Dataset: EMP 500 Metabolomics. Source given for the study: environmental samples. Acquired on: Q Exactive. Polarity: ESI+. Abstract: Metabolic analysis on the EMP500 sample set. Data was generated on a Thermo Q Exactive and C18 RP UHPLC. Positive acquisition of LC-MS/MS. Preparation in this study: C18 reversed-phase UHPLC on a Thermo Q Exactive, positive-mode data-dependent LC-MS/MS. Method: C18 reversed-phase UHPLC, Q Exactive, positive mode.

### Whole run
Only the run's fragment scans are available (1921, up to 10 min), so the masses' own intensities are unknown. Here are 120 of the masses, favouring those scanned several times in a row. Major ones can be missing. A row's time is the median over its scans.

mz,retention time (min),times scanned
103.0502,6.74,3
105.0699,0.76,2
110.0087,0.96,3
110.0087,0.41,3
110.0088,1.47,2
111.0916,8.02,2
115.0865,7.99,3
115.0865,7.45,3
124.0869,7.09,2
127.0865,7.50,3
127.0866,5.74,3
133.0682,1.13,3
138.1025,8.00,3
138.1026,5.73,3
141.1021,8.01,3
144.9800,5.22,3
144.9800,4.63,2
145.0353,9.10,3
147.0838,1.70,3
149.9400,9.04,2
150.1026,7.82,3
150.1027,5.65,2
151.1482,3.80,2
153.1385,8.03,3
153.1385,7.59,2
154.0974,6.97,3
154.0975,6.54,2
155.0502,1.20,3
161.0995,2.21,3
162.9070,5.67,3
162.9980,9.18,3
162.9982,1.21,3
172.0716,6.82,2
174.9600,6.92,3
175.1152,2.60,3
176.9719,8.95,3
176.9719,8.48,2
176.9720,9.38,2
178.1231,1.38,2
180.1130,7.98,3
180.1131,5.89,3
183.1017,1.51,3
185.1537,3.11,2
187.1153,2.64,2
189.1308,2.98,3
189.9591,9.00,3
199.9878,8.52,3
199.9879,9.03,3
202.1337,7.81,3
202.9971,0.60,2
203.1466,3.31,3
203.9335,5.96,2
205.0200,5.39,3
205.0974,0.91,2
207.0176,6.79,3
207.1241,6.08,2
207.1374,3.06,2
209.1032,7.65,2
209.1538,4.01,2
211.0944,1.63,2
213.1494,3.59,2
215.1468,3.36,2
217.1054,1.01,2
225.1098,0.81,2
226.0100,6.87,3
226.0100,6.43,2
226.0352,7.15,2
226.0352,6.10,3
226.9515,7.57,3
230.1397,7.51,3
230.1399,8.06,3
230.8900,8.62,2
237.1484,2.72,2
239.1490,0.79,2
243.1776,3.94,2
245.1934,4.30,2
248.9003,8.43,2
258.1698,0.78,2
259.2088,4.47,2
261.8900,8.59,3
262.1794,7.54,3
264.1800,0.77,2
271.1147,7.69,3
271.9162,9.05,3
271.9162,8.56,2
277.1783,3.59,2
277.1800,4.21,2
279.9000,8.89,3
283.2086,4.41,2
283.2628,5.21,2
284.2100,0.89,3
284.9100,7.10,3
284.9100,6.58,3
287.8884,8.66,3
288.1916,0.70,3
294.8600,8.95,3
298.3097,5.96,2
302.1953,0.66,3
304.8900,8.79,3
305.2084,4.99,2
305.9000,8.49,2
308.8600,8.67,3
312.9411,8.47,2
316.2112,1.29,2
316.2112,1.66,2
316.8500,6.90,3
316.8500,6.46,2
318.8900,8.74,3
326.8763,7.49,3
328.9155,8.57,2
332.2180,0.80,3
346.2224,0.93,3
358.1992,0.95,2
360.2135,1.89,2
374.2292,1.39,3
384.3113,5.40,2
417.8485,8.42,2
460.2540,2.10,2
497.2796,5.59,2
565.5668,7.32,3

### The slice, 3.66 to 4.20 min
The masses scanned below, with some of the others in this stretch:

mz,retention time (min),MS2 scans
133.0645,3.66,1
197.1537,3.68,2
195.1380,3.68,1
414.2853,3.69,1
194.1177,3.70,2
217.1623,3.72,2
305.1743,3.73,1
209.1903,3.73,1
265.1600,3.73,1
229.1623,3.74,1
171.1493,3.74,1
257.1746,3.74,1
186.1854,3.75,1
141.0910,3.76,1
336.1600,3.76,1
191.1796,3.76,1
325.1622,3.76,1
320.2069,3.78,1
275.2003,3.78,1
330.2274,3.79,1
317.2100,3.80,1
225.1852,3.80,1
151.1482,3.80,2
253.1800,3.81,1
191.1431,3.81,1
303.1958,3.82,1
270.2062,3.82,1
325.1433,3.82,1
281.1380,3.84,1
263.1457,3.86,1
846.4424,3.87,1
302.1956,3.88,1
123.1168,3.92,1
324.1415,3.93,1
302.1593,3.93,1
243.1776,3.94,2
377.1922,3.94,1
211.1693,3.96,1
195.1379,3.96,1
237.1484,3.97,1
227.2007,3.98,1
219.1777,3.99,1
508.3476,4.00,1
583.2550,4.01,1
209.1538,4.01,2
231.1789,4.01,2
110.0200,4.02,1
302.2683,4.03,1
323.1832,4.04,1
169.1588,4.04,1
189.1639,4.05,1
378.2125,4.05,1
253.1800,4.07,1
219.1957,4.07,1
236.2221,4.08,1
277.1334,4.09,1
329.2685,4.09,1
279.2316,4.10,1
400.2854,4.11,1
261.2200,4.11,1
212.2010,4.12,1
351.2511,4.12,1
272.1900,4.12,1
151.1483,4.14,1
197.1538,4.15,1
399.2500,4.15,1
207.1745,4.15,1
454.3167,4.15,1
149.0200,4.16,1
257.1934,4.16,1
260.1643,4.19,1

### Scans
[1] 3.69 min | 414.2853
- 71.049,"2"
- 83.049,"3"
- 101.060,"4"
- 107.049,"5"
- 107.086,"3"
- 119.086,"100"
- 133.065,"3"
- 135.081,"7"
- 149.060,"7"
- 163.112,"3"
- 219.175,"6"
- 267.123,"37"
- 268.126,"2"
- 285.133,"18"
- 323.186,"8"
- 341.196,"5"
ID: Tentatively CC(C)(C)c1cc(CCC(=O)OCC(CO)(CO)CO)cc(C(C)(C)C)c1O (C22H36O6, [M+NH4]+).
Assigned peaks: 341.196 C18H29O6+ (loss of C4H11N) | 285.133 C14H21O6+ | 219.175 C15H23O+ | 149.060 C9H9O2+ | 135.081 C9H11O+ | 119.086 C9H11+ | 107.049 C7H7O+ | 101.060 C5H9O2+
Ranked candidates for C22H36O6 [M+NH4]+: CC(C)(C)c1cc(CCC(=O)OCC(CO)(CO)CO)cc(C(C)(C)C)c1O: 64% | not listed: 36%

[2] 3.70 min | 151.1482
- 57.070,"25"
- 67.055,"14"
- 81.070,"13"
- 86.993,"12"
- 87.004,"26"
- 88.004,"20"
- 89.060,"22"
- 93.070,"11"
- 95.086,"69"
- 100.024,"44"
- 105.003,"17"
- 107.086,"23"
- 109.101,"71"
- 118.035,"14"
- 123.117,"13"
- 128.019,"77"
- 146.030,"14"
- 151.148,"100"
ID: Ion formula C11H19+; adduct and structure open.

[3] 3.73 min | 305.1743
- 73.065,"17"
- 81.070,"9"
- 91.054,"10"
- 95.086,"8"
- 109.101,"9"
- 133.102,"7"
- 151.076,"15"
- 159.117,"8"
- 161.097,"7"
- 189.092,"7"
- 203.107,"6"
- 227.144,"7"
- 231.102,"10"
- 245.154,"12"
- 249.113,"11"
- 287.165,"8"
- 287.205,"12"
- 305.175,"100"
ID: Tentative composition C18H25O4+.
Assigned peaks: 305.175 precursor | 287.165 C18H23O3+ (loss of H2O) | 249.113 C14H17O4+ (loss of C4H8) | 245.154 C16H21O2+ (loss of C2H4O2) | 231.102 C14H15O3+ (loss of C4H10O) | 227.144 C16H19O+ (loss of C2H6O3) | 203.107 C13H15O2+ | 189.092 C12H13O2+ | 161.097 C11H13O+ | 159.117 C12H15+ | 151.076 C9H11O2+ | 133.102 C10H13+ | 109.101 C8H13+ | 95.086 C7H11+ | 91.054 C7H7+ | 81.070 C6H9+ | 73.065 C4H9O+

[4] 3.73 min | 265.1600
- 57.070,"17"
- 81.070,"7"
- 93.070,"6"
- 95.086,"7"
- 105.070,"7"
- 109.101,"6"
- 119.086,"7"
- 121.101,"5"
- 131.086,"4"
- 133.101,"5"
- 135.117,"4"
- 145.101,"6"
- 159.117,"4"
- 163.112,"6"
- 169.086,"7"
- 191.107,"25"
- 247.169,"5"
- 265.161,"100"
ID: Small ions: 159.117 C12H15+, 145.101 C11H13+, 135.117 C10H15+, 133.101 C10H13+, 131.086 C10H11+, 121.101 C9H13+, 119.086 C9H11+, 105.070 C8H9+, 95.086 C7H11+, 93.070 C7H9+, 81.070 C6H9+, 57.070 C4H9+.

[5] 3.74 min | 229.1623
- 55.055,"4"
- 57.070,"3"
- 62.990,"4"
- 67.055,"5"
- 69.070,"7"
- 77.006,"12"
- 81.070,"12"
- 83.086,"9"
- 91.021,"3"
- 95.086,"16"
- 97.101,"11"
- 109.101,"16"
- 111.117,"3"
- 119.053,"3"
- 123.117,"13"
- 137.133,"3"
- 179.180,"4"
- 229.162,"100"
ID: Likely formula C13H24OS ([M+H]+, ion C13H25OS+).
Assigned peaks: 229.162 precursor | 179.180 C13H23+ (loss of H2OS) | 137.133 C10H17+ (loss of C3H8OS) | 123.117 C9H15+ | 119.053 C5H11OS+ | 111.117 C8H15+ | 109.101 C8H13+ | 97.101 C7H13+ | 95.086 C7H11+ | 91.021 C3H7OS+ | 83.086 C6H11+ | 81.070 C6H9+ | 77.006 C2H5OS+ | 69.070 C5H9+ | 67.055 C5H7+ | 62.990 CH3OS+ | 57.070 C4H9+ | 55.055 C4H7+

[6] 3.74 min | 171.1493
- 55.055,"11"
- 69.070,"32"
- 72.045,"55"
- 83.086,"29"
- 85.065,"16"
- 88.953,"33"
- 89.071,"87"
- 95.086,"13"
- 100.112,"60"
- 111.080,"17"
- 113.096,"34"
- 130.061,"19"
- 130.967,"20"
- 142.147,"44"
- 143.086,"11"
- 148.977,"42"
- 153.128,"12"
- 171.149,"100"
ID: Likely formula C9H18N2O ([M+H]+, ion C9H19N2O+).
Assigned peaks: 171.149 precursor | 113.096 C7H13O+ (loss of C2H6N2) | 111.080 C7H11O+ (loss of C2H8N2) | 100.112 C6H14N+ (loss of C3H5NO) | 95.086 C7H11+ (loss of C2H8N2O) | 89.071 C3H9N2O+ (loss of C6H10) | 85.065 C5H9O+ (loss of C4H10N2) | 83.086 C6H11+ (loss of C3H8N2O) | 72.045 C3H6NO+ (loss of C6H13N) | 69.070 C5H9+ | 55.055 C4H7+
Ranked candidates for C9H18N2O [M+H]+: 3-Cyclohexyl-1,1-dimethylurea, CN(C)C(=O)NC1CCCCC1: 31% | 1-Cyclohexyl-3-ethylurea, CCNC(=O)NC1CCCCC1: 4% | not listed: 65%

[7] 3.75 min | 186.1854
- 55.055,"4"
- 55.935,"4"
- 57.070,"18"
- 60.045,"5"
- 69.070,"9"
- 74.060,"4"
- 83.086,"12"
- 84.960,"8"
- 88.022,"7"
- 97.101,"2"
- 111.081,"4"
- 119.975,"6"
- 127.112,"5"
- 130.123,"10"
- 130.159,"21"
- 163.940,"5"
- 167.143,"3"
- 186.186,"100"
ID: Likely formula C11H23NO ([M+H]+, ion C11H24NO+).
Assigned peaks: 186.186 precursor | 130.159 C8H20N+ (loss of C3H4O) | 130.123 C7H16NO+ (loss of C4H8) | 127.112 C8H15O+ (loss of C3H9N) | 97.101 C7H13+ (loss of C4H11NO) | 83.086 C6H11+ | 74.060 C3H8NO+ | 69.070 C5H9+ | 60.045 C2H6NO+ | 57.070 C4H9+ | 55.055 C4H7+

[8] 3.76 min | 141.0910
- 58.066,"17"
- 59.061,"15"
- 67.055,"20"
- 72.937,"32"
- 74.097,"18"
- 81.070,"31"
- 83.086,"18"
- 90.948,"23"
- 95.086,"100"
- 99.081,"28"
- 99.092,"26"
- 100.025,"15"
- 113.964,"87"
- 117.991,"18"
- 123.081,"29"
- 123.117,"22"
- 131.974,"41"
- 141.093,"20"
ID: Losses from the precursor: H2O to 123.081, C2H2O to 99.081, CH2O2 to 95.086, C2H4O2 to 81.070. Small ions: 123.081 C8H11O+, 99.092 C5H11N2+, 99.081 C6H11O+, 95.086 C7H11+, 83.086 C6H11+, 81.070 C6H9+, 67.055 C5H7+.

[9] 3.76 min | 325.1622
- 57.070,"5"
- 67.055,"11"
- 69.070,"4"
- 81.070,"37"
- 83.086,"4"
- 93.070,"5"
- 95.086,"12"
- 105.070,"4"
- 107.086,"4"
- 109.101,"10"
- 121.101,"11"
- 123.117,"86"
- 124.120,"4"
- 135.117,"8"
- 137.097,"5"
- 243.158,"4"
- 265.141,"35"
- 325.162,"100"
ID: Likely formula C15H26O6 ([M+Na]+, ion C15H26NaO6+).
Assigned peaks: 325.162 precursor | 265.141 C13H22NaO4+ (loss of C2H4O2) | 243.158 C13H23O4+ (loss of C2H3NaO2) | 137.097 C9H13O+ | 135.117 C10H15+ | 123.117 C9H15+ | 121.101 C9H13+ | 109.101 C8H13+ | 107.086 C8H11+ | 105.070 C8H9+ | 95.086 C7H11+ | 93.070 C7H9+ | 83.086 C6H11+ | 81.070 C6H9+ | 69.070 C5H9+ | 67.055 C5H7+ | 57.070 C4H9+
Ranked candidates for C15H26O6 [M+Na]+: (3,6-diacetyloxy-2,4-dimethylheptyl) acetate, CC(=O)OCC(C)C(OC(C)=O)C(C)CC(C)OC(C)=O: 5% | [(3R,4S,6R)-4,6-diacetyloxy-7-methyloctan-3-yl] acetate, CCC(OC(C)=O)C(CC(OC(C)=O)C(C)C)OC(C)=O: 4% | CCCCCC(OC(C)=O)C(CCOC(C)=O)OC(C)=O (in silico): 3% | not listed: 88%

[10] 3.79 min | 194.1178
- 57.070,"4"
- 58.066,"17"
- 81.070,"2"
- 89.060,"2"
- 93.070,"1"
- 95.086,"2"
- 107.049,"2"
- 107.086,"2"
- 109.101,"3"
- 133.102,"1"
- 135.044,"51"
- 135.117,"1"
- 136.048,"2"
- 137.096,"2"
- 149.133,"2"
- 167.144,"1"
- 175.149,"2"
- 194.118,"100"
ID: Likely formula C11H16NO2 ([M]+, ion C11H16NO2+).
Assigned peaks: 194.118 precursor | 135.044 C8H7O2+ (loss of C3H9N) | 109.101 C8H13+ (loss of C3H3NO2) | 107.049 C7H7O+ (loss of C4H9NO) | 95.086 C7H11+ (loss of C4H5NO2) | 58.066 C3H8N+ | 57.070 C4H9+
Ranked candidates for C11H16NO2 [M]+: (4-carboxyphenyl)methyl-trimethylazanium, C[N+](C)(C)Cc1ccc(C(=O)O)cc1: 46% | not listed: 54%

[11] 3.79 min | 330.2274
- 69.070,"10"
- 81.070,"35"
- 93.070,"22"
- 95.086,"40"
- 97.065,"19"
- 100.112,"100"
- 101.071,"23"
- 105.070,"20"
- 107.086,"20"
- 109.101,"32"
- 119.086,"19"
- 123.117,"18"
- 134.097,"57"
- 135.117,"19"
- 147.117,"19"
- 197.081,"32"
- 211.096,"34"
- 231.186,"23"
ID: Tentative composition C17H32NO5+.
Assigned peaks: 147.117 C11H15+ | 135.117 C10H15+ | 123.117 C9H15+ | 119.086 C9H11+ | 109.101 C8H13+ | 107.086 C8H11+ | 105.070 C8H9+ | 97.065 C6H9O+ | 95.086 C7H11+ | 93.070 C7H9+ | 81.070 C6H9+ | 69.070 C5H9+

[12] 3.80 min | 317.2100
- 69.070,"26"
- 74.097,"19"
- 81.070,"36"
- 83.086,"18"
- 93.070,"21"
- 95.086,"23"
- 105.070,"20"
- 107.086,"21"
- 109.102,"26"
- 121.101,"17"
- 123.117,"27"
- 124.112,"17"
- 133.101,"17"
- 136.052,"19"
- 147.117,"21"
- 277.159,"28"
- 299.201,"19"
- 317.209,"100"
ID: Small ions: 147.117 C11H15+, 133.101 C10H13+, 124.112 C8H14N+, 123.117 C9H15+, 121.101 C9H13+, 109.102 C8H13+, 107.086 C8H11+, 105.070 C8H9+, 95.086 C7H11+, 93.070 C7H9+, 83.086 C6H11+, 81.070 C6H9+, 74.097 C4H12N+, 69.070 C5H9+.

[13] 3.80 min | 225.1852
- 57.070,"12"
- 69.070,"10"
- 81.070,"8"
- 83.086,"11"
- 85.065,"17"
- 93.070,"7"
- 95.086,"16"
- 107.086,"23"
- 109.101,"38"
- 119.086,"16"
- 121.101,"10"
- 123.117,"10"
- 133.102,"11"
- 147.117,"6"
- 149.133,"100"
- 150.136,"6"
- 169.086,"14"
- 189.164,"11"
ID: Likely formula C14H24O2 ([M+H]+, ion C14H25O2+).
Assigned peaks: 189.164 C14H21+ (loss of 2 H2O) | 149.133 C11H17+ (loss of C3H8O2) | 147.117 C11H15+ | 123.117 C9H15+ | 121.101 C9H13+ | 119.086 C9H11+ | 109.101 C8H13+ | 107.086 C8H11+ | 95.086 C7H11+ | 93.070 C7H9+ | 85.065 C5H9O+ | 83.086 C6H11+ | 81.070 C6H9+ | 69.070 C5H9+ | 57.070 C4H9+

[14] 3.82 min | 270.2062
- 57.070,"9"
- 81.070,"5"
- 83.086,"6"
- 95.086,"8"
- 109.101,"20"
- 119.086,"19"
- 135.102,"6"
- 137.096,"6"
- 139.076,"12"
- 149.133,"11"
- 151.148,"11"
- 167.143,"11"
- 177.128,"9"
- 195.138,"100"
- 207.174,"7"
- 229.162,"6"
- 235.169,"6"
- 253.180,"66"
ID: Likely formula C15H24O3 ([M+NH4]+, ion C15H28NO3+).
Assigned peaks: 253.180 C15H25O3+ (loss of NH3) | 235.169 C15H23O2+ (loss of H2O + NH3) | 207.174 C14H23O+ (loss of CH5NO2) | 195.138 C12H19O2+ (loss of C3H9NO) | 177.128 C12H17O+ | 167.143 C11H19O+ | 151.148 C11H19+ | 149.133 C11H17+ | 139.076 C8H11O2+ | 137.096 C9H13O+ | 135.102 C6H15O3+ | 119.086 C9H11+ | 109.101 C8H13+ | 95.086 C7H11+ | 83.086 C6H11+ | 81.070 C6H9+ | 57.070 C4H9+

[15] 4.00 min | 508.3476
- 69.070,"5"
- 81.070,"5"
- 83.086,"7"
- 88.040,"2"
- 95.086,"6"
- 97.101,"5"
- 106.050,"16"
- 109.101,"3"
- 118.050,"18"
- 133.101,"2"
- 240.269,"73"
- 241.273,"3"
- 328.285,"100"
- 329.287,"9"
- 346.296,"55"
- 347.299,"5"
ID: A weak lead: HexCer 19:0;O3, C25H49NO9, [M+H]+.
Assigned peaks: 346.296 C19H40NO4+ | 328.285 C19H38NO3+ | 240.269 C16H34N+ | 118.050 C4H8NO3+ | 106.050 C3H8NO3+ | 97.101 C7H13+ | 95.086 C7H11+ | 83.086 C6H11+ | 81.070 C6H9+ | 69.070 C5H9+

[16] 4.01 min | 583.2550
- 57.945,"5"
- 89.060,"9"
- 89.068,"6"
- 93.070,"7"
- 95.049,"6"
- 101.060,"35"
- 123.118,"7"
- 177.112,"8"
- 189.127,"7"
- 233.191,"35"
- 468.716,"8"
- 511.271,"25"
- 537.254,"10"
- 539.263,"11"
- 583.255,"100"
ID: Tentative composition C27H44NaO10S+. This ion alone may not settle the call.
Assigned peaks: 583.255 precursor | 539.263 C26H44NaO8S+ (loss of CO2) | 233.191 C16H25O+ | 189.127 C13H17O+ | 177.112 C8H17O4+ | 123.118 C9H15+ | 101.060 C5H9O2+ | 95.049 C6H7O+ | 93.070 C7H9+ | 89.060 C4H9O2+

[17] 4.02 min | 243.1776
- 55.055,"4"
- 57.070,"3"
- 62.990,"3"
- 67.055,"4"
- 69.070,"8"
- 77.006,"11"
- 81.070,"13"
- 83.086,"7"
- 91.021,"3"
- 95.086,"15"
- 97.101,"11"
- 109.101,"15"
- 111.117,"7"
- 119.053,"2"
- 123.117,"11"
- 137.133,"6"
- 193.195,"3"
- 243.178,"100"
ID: Likely formula C14H26OS ([M+H]+, ion C14H27OS+). This scan alone may not settle the call.
Assigned peaks: 243.178 precursor | 193.195 C14H25+ (loss of H2OS) | 137.133 C10H17+ | 123.117 C9H15+ | 119.053 C5H11OS+ | 111.117 C8H15+ | 109.101 C8H13+ | 97.101 C7H13+ | 95.086 C7H11+ | 91.021 C3H7OS+ | 83.086 C6H11+ | 81.070 C6H9+ | 77.006 C2H5OS+ | 69.070 C5H9+ | 67.055 C5H7+ | 62.990 CH3OS+ | 57.070 C4H9+ | 55.055 C4H7+

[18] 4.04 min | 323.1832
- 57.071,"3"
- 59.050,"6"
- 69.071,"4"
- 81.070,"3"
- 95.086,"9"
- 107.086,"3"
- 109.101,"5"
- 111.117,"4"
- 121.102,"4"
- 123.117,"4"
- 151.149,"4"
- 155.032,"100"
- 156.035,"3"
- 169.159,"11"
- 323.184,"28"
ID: Tentative composition C16H28NaO5+.
Assigned peaks: 323.184 precursor | 169.159 C11H21O+ | 155.032 C5H8NaO4+ | 151.149 C11H19+ | 121.102 C9H13+ | 111.117 C8H15+ | 109.101 C8H13+ | 95.086 C7H11+ | 59.050 C3H7O+

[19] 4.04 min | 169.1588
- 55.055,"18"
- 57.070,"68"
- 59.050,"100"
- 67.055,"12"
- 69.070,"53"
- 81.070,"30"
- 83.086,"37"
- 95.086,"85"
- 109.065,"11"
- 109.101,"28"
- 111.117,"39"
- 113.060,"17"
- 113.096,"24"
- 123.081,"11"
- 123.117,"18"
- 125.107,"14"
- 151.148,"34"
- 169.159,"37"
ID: Likely formula C11H20O ([M+H]+, ion C11H21O+).
Assigned peaks: 169.159 precursor | 151.148 C11H19+ (loss of H2O) | 123.117 C9H15+ (loss of C2H6O) | 113.096 C7H13O+ (loss of C4H8) | 111.117 C8H15+ (loss of C3H6O) | 109.101 C8H13+ (loss of C3H8O) | 95.086 C7H11+ (loss of C4H10O) | 83.086 C6H11+ (loss of C5H10O) | 81.070 C6H9+ (loss of C5H12O) | 69.070 C5H9+ | 67.055 C5H7+ | 59.050 C3H7O+ | 57.070 C4H9+ | 55.055 C4H7+
Ranked candidates for C11H20O [M+H]+: 4,8-Dimethylnona-3,7-dien-2-ol, CC(C)=CCCC(C)=CC(C)O: 4% | 5,7-dimethylnon-5-en-2-one, CCC(C)C=C(C)CCC(C)=O: 4% | 6,8-dimethylnon-5-en-2-one, CC(=O)CCC=C(C)CC(C)C: 4% | 5-methyldec-5-en-2-one, CCCCC=C(C)CCC(C)=O: 4% | not listed: 84%

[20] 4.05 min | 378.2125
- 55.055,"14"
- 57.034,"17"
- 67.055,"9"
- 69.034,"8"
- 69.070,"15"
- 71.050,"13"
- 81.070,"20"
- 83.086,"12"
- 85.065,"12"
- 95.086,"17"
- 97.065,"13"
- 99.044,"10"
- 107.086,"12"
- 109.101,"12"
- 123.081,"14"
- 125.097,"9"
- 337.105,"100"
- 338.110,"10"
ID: Tentative composition C17H32NO8+. The call may need more than this one scan.
Assigned peaks: 125.097 C8H13O+ | 123.081 C8H11O+ | 109.101 C8H13+ | 107.086 C8H11+ | 99.044 C5H7O2+ | 97.065 C6H9O+ | 95.086 C7H11+ | 85.065 C5H9O+ | 83.086 C6H11+ | 81.070 C6H9+ | 71.050 C4H7O+ | 69.070 C5H9+ | 69.034 C4H5O+ | 67.055 C5H7+ | 57.034 C3H5O+ | 55.055 C4H7+

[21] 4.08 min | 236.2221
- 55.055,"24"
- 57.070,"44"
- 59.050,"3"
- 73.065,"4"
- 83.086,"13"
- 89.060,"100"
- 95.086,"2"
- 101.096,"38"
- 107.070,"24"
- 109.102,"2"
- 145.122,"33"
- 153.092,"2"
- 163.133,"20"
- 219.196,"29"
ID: [M+NH4]+ of C12H26O3, probably 1-[2-(2-butoxyethoxy)ethoxy]butane, CCCCOCCOCCOCCCC.
Assigned peaks: 219.196 C12H27O3+ (loss of NH3) | 163.133 C8H19O3+ (loss of C4H11N) | 107.070 C4H11O3+ | 101.096 C6H13O+ | 83.086 C6H11+ | 57.070 C4H9+ | 55.055 C4H7+
Ranked candidates for C12H26O3 [M+NH4]+: 1-[2-(2-butoxyethoxy)ethoxy]butane, CCCCOCCOCCOCCCC: 76% | not listed: 24%

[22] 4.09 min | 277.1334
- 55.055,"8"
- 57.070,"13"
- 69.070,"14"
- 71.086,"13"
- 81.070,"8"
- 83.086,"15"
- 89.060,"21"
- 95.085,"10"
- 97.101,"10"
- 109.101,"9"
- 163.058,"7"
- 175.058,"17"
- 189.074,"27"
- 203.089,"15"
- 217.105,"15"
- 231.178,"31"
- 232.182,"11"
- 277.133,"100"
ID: Tentative composition C18H17N2O+. This ion alone may not settle the call.

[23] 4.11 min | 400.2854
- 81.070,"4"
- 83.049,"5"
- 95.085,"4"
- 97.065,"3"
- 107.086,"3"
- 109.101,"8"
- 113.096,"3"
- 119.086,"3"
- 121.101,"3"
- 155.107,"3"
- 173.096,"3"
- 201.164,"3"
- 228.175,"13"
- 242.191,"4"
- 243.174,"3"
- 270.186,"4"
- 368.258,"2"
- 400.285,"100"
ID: Tentative composition C25H38NO3+.
Assigned peaks: 400.285 precursor | 368.258 C24H34NO2+ (loss of CH4O) | 270.186 C18H24NO+ | 243.174 C17H23O+ | 242.191 C17H24N+ | 228.175 C16H22N+ | 201.164 C15H21+ | 173.096 C12H13O+ | 155.107 C9H15O2+ | 121.101 C9H13+ | 119.086 C9H11+ | 113.096 C7H13O+ | 109.101 C8H13+ | 107.086 C8H11+ | 97.065 C6H9O+ | 95.085 C7H11+ | 83.049 C5H7O+ | 81.070 C6H9+

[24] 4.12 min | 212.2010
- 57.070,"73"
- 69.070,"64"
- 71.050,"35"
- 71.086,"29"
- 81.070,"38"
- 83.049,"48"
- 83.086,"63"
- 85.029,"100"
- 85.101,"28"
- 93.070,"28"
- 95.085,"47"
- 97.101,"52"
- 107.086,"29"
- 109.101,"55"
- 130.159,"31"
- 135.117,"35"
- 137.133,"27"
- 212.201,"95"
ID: Ion formula C13H26NO+; adduct and structure open.
Assigned peaks: 212.201 precursor | 137.133 C10H17+ (loss of C3H9NO) | 135.117 C10H15+ | 109.101 C8H13+ | 107.086 C8H11+ | 97.101 C7H13+ | 95.085 C7H11+ | 93.070 C7H9+ | 85.101 C6H13+ | 83.086 C6H11+ | 83.049 C5H7O+ | 81.070 C6H9+ | 71.086 C5H11+ | 71.050 C4H7O+ | 69.070 C5H9+ | 57.070 C4H9+

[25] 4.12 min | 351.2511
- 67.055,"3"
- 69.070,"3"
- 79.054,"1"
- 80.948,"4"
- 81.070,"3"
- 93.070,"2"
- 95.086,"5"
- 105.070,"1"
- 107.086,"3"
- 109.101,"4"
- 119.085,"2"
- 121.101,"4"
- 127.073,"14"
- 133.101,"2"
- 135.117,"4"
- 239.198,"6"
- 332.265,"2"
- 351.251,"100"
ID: Small ions: 135.117 C10H15+, 133.101 C10H13+, 121.101 C9H13+, 119.085 C9H11+, 109.101 C8H13+, 107.086 C8H11+, 105.070 C8H9+, 95.086 C7H11+, 93.070 C7H9+, 81.070 C6H9+, 79.054 C6H7+, 69.070 C5H9+, 67.055 C5H7+.

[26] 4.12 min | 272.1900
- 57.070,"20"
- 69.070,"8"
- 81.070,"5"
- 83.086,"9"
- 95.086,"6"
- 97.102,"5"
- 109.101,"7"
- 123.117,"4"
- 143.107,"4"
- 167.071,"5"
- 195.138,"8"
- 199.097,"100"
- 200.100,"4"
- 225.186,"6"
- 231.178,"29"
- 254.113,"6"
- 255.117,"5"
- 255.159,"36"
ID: Small ions: 109.101 C8H13+, 95.086 C7H11+, 83.086 C6H11+, 81.070 C6H9+, 69.070 C5H9+, 57.070 C4H9+.

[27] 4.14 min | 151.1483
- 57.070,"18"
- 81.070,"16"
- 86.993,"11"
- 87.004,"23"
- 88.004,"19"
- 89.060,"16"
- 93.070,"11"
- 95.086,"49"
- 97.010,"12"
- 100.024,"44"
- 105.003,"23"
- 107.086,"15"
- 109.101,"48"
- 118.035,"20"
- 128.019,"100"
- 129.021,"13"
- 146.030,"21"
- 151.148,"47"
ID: Ion formula C11H19+; adduct and structure open. Much of the strong signal is not assigned to this ion.

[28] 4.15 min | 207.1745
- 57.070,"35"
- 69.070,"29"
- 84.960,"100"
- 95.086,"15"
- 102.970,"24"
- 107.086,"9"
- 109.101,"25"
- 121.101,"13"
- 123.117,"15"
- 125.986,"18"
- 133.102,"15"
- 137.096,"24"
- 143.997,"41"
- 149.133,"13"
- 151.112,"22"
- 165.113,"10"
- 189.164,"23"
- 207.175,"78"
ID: Ion formula C14H23O+; adduct and structure open.
Assigned peaks: 207.175 precursor | 189.164 C14H21+ (loss of H2O) | 151.112 C10H15O+ (loss of C4H8) | 149.133 C11H17+ (loss of C3H6O) | 137.096 C9H13O+ (loss of C5H10) | 133.102 C10H13+ (loss of C4H10O) | 123.117 C9H15+ (loss of C5H8O) | 121.101 C9H13+ (loss of C5H10O) | 109.101 C8H13+ (loss of C6H10O) | 107.086 C8H11+ | 95.086 C7H11+ | 69.070 C5H9+ | 57.070 C4H9+

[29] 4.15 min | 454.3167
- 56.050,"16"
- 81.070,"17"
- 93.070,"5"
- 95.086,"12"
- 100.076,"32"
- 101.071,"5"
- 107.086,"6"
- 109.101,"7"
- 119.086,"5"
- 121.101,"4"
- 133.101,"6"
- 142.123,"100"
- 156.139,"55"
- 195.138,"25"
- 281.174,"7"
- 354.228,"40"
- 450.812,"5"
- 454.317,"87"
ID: Likely formula C25H43NO6 ([M+H]+, ion C25H44NO6+).
Assigned peaks: 454.317 precursor | 354.228 C19H32NO5+ | 281.174 C16H25O4+ | 195.138 C12H19O2+ | 156.139 C9H18NO+ | 142.123 C8H16NO+ | 133.101 C10H13+ | 121.101 C9H13+ | 119.086 C9H11+ | 109.101 C8H13+ | 107.086 C8H11+ | 100.076 C5H10NO+ | 95.086 C7H11+ | 93.070 C7H9+ | 81.070 C6H9+ | 56.050 C3H6N+

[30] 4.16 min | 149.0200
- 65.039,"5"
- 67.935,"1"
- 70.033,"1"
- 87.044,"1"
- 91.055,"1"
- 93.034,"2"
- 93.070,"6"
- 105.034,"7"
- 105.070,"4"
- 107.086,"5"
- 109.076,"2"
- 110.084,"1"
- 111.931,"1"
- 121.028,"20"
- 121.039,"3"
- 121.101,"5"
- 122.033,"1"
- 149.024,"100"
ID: Small ions: 65.039 C5H5+.

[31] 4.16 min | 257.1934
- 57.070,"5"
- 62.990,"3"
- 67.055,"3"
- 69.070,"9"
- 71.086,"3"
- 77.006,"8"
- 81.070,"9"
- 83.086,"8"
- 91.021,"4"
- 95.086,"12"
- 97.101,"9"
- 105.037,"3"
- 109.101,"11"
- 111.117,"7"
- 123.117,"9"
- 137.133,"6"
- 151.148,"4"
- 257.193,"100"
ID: Small ions: 151.148 C11H19+, 137.133 C10H17+, 123.117 C9H15+, 111.117 C8H15+, 109.101 C8H13+, 97.101 C7H13+, 95.086 C7H11+, 83.086 C6H11+, 81.070 C6H9+, 71.086 C5H11+, 69.070 C5H9+, 67.055 C5H7+, 57.070 C4H9+.

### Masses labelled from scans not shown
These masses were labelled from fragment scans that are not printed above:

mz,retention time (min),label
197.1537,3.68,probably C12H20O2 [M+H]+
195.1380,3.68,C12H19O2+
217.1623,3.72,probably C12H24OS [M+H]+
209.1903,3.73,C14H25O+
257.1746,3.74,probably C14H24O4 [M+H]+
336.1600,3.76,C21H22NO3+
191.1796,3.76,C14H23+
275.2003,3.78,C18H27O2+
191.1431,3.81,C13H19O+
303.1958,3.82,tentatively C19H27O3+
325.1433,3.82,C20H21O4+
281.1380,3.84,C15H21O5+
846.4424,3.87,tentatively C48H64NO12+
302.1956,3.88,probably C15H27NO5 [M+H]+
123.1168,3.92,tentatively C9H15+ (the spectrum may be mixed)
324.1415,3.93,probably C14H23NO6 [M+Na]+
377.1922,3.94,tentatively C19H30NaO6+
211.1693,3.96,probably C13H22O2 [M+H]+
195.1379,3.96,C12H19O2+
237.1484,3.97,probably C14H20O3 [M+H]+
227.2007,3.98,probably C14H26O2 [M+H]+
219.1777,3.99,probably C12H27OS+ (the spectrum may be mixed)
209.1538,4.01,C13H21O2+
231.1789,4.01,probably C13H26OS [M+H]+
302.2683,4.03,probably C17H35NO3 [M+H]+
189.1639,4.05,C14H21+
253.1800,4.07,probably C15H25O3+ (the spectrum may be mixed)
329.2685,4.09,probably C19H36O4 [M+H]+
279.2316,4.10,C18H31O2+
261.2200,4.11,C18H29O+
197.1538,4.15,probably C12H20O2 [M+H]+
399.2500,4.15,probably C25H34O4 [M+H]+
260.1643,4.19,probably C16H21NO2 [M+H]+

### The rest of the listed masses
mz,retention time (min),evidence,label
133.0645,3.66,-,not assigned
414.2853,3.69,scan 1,"tentatively CC(C)(C)c1cc(CCC(=O)OCC(CO)(CO)CO)cc(C(C)(C)C)c1O, C22H36O6 [M+NH4]+, usually a lab contaminant"
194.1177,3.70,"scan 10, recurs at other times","probably C11H16NO2 [M]+ (perhaps background, or a peak's tail)"
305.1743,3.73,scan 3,tentatively C18H25O4+
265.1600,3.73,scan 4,not assigned
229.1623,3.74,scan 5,probably C13H24OS [M+H]+
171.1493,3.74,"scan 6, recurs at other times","probably C9H18N2O [M+H]+ (perhaps background, or a peak's tail)"
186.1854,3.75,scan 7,probably C11H23NO [M+H]+
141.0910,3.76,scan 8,not assigned
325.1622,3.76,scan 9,probably C15H26O6 [M+Na]+
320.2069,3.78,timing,probably [M+NH4]+ of the molecule that gives 325.1622 (C15H26O6)
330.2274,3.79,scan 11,tentatively C17H32NO5+
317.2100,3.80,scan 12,not assigned
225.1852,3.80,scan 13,probably C14H24O2 [M+H]+
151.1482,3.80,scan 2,probably C11H19+
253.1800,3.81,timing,probably [M+H]+ of the molecule that gives 270.2062 (C15H24O3)
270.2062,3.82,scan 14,probably C15H24O3 [M+NH4]+
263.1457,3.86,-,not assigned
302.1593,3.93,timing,probably [M+H]+ of the molecule that gives 324.1415 (C14H23NO6)
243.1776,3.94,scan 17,probably C14H26OS [M+H]+
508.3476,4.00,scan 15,"tentatively HexCer 19:0;O3, C25H49NO9 [M+H]+"
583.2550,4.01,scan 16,tentatively C27H44NaO10S+
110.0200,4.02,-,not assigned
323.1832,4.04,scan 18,tentatively C16H28NaO5+
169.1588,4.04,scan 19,probably C11H20O [M+H]+
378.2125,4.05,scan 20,tentatively C17H32NO8+
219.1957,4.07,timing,"probably [M+H]+ of the molecule that gives 236.2221 (likely 1-[2-(2-butoxyethoxy)ethoxy]butane), usually a lab contaminant"
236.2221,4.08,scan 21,"likely 1-[2-(2-butoxyethoxy)ethoxy]butane, C12H26O3 [M+NH4]+, usually a lab contaminant"
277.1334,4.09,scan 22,tentatively C18H17N2O+
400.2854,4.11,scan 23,tentatively C25H38NO3+
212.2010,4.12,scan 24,C13H26NO+
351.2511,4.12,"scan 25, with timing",probably [M+Na]+ of the molecule that gives 329.2685 (C19H36O4)
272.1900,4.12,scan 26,not assigned
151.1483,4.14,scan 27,probably C11H19+ (the spectrum may be mixed)
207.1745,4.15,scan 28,C14H23O+
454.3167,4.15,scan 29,probably C25H43NO6 [M+H]+
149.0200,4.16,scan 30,not assigned
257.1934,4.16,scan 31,not assigned

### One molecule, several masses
- At 3.76 min, 2 masses probably come from one molecule, C15H26O6: 325.1622 [M+Na]+ and 320.2069 [M+NH4]+.
- At 3.82 min, 2 masses probably come from one molecule, C15H24O3: 270.2062 [M+NH4]+ and 253.1800 [M+H]+.
- At 3.93 min, 2 masses probably come from one molecule, C14H23NO6: 324.1415 [M+Na]+ and 302.1593 [M+H]+.
- At 4.08 min, 2 masses probably come from one molecule, likely 1-[2-(2-butoxyethoxy)ethoxy]butane (C12H26O3), usually a lab contaminant: 236.2221 [M+NH4]+ and 219.1957 [M+H]+.
- At 4.09 min, 2 masses probably come from one molecule, C19H36O4: 329.2685 [M+H]+ and 351.2511 [M+Na]+.